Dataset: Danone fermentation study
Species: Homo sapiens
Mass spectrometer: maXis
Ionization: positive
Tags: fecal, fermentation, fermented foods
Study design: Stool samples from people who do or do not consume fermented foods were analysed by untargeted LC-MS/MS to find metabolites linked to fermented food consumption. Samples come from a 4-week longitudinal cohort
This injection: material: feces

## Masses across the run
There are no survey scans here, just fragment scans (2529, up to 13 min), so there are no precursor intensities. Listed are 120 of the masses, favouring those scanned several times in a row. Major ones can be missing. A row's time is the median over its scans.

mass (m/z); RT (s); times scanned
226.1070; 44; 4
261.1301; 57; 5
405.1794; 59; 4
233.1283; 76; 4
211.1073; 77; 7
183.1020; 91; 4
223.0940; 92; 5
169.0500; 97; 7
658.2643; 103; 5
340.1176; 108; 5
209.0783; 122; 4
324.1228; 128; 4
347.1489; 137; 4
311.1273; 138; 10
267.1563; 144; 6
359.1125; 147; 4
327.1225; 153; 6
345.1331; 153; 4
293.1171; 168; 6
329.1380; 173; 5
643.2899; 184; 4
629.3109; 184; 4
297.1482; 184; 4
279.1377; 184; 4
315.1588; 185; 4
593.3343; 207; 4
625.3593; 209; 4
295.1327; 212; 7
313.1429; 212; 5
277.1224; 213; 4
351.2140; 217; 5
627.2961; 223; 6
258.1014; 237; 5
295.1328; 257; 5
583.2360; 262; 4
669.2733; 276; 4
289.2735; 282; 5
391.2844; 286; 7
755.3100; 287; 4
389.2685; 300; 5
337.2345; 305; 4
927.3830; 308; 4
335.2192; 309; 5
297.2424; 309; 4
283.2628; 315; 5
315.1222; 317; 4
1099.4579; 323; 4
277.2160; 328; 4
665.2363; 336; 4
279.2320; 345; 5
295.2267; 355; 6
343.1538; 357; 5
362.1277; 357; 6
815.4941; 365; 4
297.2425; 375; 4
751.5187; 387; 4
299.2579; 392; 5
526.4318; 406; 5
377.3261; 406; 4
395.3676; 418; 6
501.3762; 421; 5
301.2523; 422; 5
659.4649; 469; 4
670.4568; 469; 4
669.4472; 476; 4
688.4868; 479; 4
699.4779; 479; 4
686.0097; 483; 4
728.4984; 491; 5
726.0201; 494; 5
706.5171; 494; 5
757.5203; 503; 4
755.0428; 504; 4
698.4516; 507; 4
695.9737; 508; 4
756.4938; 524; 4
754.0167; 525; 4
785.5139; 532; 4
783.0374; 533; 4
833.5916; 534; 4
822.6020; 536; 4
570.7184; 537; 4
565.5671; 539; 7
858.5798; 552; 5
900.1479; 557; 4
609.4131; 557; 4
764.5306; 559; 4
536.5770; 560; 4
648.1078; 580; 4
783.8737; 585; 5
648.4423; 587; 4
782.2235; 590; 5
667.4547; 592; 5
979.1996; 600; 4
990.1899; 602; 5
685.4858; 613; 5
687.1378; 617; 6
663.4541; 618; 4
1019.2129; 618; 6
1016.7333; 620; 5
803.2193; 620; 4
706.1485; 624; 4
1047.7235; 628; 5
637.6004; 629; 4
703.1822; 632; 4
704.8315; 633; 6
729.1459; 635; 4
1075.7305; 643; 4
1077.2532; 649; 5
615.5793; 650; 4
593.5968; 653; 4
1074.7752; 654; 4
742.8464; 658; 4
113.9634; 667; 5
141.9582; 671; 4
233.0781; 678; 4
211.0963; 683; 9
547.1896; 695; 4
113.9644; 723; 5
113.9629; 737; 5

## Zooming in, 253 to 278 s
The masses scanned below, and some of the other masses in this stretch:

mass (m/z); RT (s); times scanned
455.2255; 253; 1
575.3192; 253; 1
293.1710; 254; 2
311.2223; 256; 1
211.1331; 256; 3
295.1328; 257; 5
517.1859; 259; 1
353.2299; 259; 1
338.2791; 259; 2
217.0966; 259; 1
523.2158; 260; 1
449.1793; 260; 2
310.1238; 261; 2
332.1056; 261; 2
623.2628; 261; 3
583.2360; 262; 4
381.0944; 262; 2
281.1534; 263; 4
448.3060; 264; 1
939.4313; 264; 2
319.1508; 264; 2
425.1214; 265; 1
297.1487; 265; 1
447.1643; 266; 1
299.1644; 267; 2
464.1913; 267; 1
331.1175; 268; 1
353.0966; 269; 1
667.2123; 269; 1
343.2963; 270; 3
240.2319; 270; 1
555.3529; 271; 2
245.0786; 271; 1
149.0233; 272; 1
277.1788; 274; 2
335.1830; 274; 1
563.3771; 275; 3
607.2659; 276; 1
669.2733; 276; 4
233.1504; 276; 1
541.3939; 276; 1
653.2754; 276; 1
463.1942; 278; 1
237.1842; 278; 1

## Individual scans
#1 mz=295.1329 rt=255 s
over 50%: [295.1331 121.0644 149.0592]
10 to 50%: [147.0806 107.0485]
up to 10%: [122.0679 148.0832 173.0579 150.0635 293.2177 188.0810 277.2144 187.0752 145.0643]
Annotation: Ion formula C19H19O3+; adduct and structure open.
Peaks:
  107.0485 C7H7O+ (loss of C12H12O2)
  121.0644 C8H9O+ (loss of C11H10O2)
  147.0806 C10H11O+ (loss of C9H8O2)
  149.0592 C9H9O2+ (loss of C10H10O)
  295.1331 C19H19O3+ precursor

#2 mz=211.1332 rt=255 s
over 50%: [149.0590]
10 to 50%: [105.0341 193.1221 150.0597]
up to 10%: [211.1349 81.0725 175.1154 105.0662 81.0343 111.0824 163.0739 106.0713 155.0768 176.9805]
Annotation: Ion formula C12H19O3+; adduct and structure open.
Peaks:
  81.0343 C5H5O+ (loss of C7H14O2)
  105.0341 C7H5O+
  149.0590 C9H9O2+
  193.1221 C12H17O2+ (loss of H2O)
  211.1349 C12H19O3+ precursor

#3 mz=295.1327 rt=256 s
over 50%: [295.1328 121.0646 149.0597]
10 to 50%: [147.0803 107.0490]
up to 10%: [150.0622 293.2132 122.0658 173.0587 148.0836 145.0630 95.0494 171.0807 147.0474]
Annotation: Ion formula C19H19O3+; adduct and structure open.
Peaks:
  107.0490 C7H7O+ (loss of C12H12O2)
  121.0646 C8H9O+ (loss of C11H10O2)
  147.0803 C10H11O+ (loss of C9H8O2)
  149.0597 C9H9O2+ (loss of C10H10O)
  173.0587 C11H9O2+ (loss of C8H10O)
  295.1328 C19H19O3+ precursor

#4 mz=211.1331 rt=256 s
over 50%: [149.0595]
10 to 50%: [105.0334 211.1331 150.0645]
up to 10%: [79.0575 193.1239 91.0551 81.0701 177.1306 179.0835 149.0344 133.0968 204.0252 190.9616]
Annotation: C12H19O3+; most likely C12H18O3 as [M+H]+. No structure assigned. A better scan would help confirm this.
Peaks:
  81.0701 C6H9+ (loss of C6H10O3)
  91.0551 C7H7+ (loss of C5H12O3)
  105.0334 C7H5O+
  149.0595 C9H9O2+
  211.1331 C12H19O3+ precursor

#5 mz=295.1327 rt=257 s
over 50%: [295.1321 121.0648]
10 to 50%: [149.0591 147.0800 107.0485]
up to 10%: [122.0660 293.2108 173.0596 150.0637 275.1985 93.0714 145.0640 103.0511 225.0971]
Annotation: Ion formula C19H19O3+; adduct and structure open.
Peaks:
  107.0485 C7H7O+ (loss of C12H12O2)
  121.0648 C8H9O+ (loss of C11H10O2)
  145.0640 C10H9O+ (loss of C9H10O2)
  147.0800 C10H11O+ (loss of C9H8O2)
  149.0591 C9H9O2+ (loss of C10H10O)
  173.0596 C11H9O2+ (loss of C8H10O)
  295.1321 C19H19O3+ precursor

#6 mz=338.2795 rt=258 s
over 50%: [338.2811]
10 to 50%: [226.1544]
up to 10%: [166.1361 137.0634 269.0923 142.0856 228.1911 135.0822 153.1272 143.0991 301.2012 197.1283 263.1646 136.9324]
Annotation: Ion formula probably C19H36N3O2+. A better scan would help confirm this.

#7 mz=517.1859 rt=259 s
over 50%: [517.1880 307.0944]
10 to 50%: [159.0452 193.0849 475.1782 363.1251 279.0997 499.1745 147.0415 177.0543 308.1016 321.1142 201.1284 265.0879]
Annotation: Precursor loses H2O to 499.1745.

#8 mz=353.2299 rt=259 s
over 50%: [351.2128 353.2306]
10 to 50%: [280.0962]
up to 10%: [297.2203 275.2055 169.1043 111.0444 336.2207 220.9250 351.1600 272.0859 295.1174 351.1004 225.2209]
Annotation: Low-mass fragments fit 111.0444 C6H7O2+.

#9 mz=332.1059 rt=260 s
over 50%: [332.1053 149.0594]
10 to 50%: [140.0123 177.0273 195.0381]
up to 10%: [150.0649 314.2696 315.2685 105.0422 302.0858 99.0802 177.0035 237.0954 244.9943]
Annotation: C18H19ClNO3+; most likely C18H18ClNO3 as [M+H]+. No structure assigned. A better scan would help confirm this.
Peaks:
  99.0802 C6H11O+
  149.0594 C9H9O2+ (loss of C9H10ClNO)
  332.1053 C18H19ClNO3+ precursor

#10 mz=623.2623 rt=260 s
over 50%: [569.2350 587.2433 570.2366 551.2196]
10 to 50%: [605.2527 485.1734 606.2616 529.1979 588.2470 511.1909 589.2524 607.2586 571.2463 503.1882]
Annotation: Precursor loses H2O to 605.2527, 2 H2O to 587.2433.

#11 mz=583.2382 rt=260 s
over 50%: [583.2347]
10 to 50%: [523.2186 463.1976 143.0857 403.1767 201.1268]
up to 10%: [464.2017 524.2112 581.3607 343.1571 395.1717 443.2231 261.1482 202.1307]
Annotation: Ion formula probably C28H39O13+.
Ranked candidates for C28H38O13 [M+H]+:
  CC(=O)OCC1=CC2OC(=O)C3(C)OC23C(OC(C)=O)C2C(C)C(O)CC(OC(C)=O)C2(C)C(OC(C)=O)CC1O: 0.10
  something else: 0.90
Peaks:
  143.0857 C11H11+
  201.1268 C14H17O+
  261.1482 C16H21O3+
  395.1717 C20H27O8+ (loss of C8H12O5)
  403.1767 C22H27O7+ (loss of C6H12O6)
  463.1976 C24H31O9+ (loss of C4H8O4)
  523.2186 C26H35O11+ (loss of C2H4O2)
  583.2347 C28H39O13+ precursor

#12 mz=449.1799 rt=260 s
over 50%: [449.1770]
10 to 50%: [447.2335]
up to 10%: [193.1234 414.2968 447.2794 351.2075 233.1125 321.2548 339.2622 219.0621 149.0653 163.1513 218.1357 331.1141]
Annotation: Ion formula probably C21H30NaO9+. A better scan would help confirm this.

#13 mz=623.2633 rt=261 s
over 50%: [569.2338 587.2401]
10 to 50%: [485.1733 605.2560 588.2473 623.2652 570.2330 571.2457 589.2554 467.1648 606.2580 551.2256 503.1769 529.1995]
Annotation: Precursor loses 2 H2O to 587.2401, 3 H2O to 569.2338.

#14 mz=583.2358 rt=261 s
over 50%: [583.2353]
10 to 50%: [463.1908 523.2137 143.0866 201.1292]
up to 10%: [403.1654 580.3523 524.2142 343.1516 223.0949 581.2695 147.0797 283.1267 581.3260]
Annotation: Ion formula C26H40NaO13+; adduct and structure open. A better scan would help confirm this.

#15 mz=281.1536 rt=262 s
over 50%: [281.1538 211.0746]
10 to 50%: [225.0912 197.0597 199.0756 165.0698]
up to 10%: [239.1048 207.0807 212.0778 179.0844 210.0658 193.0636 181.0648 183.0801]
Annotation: C19H21O2+; most likely C19H20O2 as [M+H]+. No structure assigned.
Peaks:
  165.0698 C13H9+ (loss of C6H12O2)
  179.0844 C14H11+ (loss of C5H10O2)
  181.0648 C13H9O+ (loss of C6H12O)
  183.0801 C13H11O+ (loss of C6H10O)
  193.0636 C14H9O+ (loss of C5H12O)
  197.0597 C13H9O2+ (loss of C6H12)
  199.0756 C13H11O2+ (loss of C6H10)
  207.0807 C15H11O+ (loss of C4H10O)
  211.0746 C14H11O2+ (loss of C5H10)
  225.0912 C15H13O2+ (loss of C4H8)
  281.1538 C19H21O2+ precursor

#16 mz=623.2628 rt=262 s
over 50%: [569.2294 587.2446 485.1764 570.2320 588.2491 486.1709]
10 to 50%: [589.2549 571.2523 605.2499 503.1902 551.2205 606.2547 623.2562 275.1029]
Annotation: Precursor loses H2O to 605.2499, 3 H2O to 569.2294.

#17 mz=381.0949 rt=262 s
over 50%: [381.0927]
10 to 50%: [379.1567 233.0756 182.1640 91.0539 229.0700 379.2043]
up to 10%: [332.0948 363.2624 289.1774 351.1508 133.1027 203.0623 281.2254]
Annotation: Ion formula probably C19H18NaO7+. A better scan would help confirm this.

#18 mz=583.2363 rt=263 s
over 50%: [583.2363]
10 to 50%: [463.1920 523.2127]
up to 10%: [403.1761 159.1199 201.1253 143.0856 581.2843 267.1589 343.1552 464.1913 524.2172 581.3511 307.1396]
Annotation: Ion formula C26H40NaO13+; adduct and structure open. A better scan would help confirm this.
Peaks:
  143.0856 C11H11+
  201.1253 C12H18NaO+
  267.1589 C15H23O4+
  307.1396 C13H23O8+
  463.1920 C22H32NaO9+ (loss of C4H8O4)
  523.2127 C24H36NaO11+ (loss of C2H4O2)
  583.2363 C26H40NaO13+ precursor

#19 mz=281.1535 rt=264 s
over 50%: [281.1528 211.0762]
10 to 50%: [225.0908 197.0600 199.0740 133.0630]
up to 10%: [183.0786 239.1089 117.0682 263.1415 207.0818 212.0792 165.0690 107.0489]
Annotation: C19H21O2+; most likely C19H20O2 as [M+H]+. No structure assigned.
Ranked candidates for C19H20O2 [M+H]+:
  Oc1ccc2cc1-c1cc(ccc1O)CCCC=CCC2 (in silico): 0.07
  Oc1ccc2cc1Oc1ccc(cc1)CCCC=CCC2: 0.04
  something else: 0.89
Peaks:
  107.0489 C7H7O+ (loss of C12H14O)
  165.0690 C13H9+ (loss of C6H12O2)
  197.0600 C13H9O2+ (loss of C6H12)
  199.0740 C13H11O2+ (loss of C6H10)
  211.0762 C14H11O2+ (loss of C5H10)
  225.0908 C15H13O2+ (loss of C4H8)
  263.1415 C19H19O+ (loss of H2O)
  281.1528 C19H21O2+ precursor

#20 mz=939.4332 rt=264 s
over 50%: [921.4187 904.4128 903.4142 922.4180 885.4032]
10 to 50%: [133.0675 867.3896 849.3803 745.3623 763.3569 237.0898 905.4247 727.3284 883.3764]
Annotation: Precursor loses 2 H2O to 903.4142, 3 H2O to 885.4032.

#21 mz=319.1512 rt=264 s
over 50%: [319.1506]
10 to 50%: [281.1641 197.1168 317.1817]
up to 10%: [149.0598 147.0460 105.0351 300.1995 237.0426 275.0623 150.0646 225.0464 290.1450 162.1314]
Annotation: Ion formula probably C16H24NaO5+. A better scan would help confirm this.

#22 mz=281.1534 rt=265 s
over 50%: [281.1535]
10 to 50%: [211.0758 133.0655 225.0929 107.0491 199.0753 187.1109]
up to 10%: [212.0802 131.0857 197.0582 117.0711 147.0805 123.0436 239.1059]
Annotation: C19H21O2+; most likely C19H20O2 as [M+H]+. No structure assigned.
Ranked candidates for C19H20O2 [M+H]+:
  Oc1ccc2cc1Oc1ccc(cc1)CCCC=CCC2: 0.46
  something else: 0.54
Peaks:
  107.0491 C7H7O+ (loss of C12H14O)
  123.0436 C7H7O2+ (loss of C12H14)
  131.0857 C10H11+ (loss of C9H10O2)
  133.0655 C9H9O+ (loss of C10H12O)
  147.0805 C10H11O+ (loss of C9H10O)
  187.1109 C13H15O+ (loss of C6H6O)
  199.0753 C13H11O2+ (loss of C6H10)
  211.0758 C14H11O2+ (loss of C5H10)
  239.1059 C16H15O2+ (loss of C3H6)
  281.1535 C19H21O2+ precursor

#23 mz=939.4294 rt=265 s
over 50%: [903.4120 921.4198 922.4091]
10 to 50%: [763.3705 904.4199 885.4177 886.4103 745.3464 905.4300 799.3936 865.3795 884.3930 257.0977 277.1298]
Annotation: Precursor loses H2O to 921.4198.

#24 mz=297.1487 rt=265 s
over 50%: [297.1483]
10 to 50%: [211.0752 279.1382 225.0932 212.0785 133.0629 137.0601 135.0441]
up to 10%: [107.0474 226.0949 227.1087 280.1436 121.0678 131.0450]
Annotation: Ion formula C19H21O3+; adduct and structure open.

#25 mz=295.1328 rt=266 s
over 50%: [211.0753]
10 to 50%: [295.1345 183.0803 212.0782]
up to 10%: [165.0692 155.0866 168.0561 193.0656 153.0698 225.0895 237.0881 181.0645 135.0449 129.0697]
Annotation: Ion formula probably C19H19O3+.
Peaks:
  165.0692 C13H9+ (loss of C6H10O3)
  183.0803 C13H11O+ (loss of C6H8O2)
  211.0753 C14H11O2+ (loss of C5H8O)
  295.1345 C19H19O3+ precursor

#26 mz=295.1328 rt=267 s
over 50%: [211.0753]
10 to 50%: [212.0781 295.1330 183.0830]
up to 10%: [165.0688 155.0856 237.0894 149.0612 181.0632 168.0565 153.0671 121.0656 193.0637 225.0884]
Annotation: Ion formula probably C19H19O3+.
Peaks:
  155.0856 C12H11+ (loss of C7H8O3)
  165.0688 C13H9+ (loss of C6H10O3)
  211.0753 C14H11O2+ (loss of C5H8O)
  295.1330 C19H19O3+ precursor

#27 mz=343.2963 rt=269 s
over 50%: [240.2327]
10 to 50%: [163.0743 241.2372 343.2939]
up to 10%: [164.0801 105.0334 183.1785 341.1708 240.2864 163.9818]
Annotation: Ion formula C19H39N2O3+; adduct and structure open. Likely class: Carboxylic acids and derivatives.
Peaks:
  105.0334 C7H5O+
  163.0743 C10H11O2+
  240.2327 C15H30NO+ (loss of C4H9NO2)
  343.2939 C19H39N2O3+ precursor

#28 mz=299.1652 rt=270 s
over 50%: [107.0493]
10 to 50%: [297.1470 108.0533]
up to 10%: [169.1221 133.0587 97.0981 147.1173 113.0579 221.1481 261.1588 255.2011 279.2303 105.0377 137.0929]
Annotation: C19H23O3+; most likely C19H22O3 as [M+H]+. No structure assigned.
Ranked candidates for C19H22O3 [M+H]+:
  1,7-bis(4-hydroxyphenyl)heptan-3-one, O=C(CCCCc1ccc(O)cc1)CCc1ccc(O)cc1: 0.14
  something else: 0.86
Peaks:
  107.0493 C7H7O+ (loss of C12H16O2)
  147.1173 C11H15+ (loss of C8H8O3)
  169.1221 C10H17O2+ (loss of C9H6O)

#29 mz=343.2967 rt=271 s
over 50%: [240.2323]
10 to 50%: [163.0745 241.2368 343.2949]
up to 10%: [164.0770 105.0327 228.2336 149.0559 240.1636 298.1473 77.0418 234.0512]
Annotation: Ion formula C19H39N2O3+; adduct and structure open.
Peaks:
  105.0327 C7H5O+
  163.0745 C10H11O2+
  240.2323 C15H30NO+ (loss of C4H9NO2)
  343.2949 C19H39N2O3+ precursor

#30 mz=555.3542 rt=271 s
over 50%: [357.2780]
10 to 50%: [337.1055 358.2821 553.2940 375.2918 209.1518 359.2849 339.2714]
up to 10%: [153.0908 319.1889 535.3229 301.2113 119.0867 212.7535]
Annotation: Ion formula C30H51O9+; adduct and structure open. A better scan would help confirm this.

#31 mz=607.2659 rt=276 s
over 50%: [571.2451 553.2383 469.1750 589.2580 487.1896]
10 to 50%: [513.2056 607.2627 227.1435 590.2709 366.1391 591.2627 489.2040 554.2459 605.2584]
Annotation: Precursor loses 2 H2O to 571.2451.

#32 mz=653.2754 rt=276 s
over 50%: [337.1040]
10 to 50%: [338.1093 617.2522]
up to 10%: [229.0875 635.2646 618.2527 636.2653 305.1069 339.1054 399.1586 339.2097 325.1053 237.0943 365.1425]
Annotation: Ranked ion formulas (unconfirmed): C40H37N4O5+ 0.13. Precursor loses 2 H2O to 617.2522.

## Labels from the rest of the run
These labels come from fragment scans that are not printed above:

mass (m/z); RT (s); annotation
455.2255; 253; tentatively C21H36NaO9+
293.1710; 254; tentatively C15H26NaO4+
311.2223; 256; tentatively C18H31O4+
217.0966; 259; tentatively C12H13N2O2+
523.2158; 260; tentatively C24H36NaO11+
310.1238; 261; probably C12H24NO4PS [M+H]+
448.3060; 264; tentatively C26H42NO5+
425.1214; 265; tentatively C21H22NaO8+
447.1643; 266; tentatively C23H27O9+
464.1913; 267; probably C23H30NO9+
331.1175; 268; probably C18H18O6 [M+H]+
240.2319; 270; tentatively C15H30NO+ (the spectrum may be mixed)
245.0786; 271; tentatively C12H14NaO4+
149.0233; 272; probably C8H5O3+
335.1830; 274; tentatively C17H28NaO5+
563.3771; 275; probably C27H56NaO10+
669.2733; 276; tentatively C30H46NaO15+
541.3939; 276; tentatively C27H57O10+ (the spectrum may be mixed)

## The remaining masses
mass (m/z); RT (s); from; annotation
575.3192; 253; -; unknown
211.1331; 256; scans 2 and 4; probably C12H18O3 [M+H]+
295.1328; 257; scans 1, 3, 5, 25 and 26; C19H19O3+
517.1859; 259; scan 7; unknown
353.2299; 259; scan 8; unknown
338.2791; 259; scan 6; tentatively C19H36N3O2+
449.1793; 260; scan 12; tentatively C21H30NaO9+
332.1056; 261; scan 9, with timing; probably C18H18ClNO3 [M+H]+, though it may just be [M+Na]+ of the molecule that gives 310.1238 (C12H24NO4PS)
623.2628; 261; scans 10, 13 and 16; unknown
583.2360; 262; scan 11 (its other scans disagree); tentatively C28H39O13+
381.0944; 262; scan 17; tentatively C19H18NaO7+
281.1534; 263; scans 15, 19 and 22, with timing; probably [M+H-H2O]+ of the molecule that gives 299.1644 (C19H22O3)
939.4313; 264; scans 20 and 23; unknown
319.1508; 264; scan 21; tentatively C16H24NaO5+
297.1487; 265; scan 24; probably C19H21O3+
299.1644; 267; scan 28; probably C19H22O3 [M+H]+
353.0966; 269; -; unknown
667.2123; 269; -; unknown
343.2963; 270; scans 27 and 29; C19H39N2O3+
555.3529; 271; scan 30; probably C30H51O9+
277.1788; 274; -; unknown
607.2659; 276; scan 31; unknown
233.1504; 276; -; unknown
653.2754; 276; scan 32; unknown
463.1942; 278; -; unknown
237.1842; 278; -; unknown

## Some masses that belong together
- At 267 s, 2 masses probably come from one molecule, C19H22O3: 299.1644 [M+H]+ and 281.1534 [M+H-H2O]+.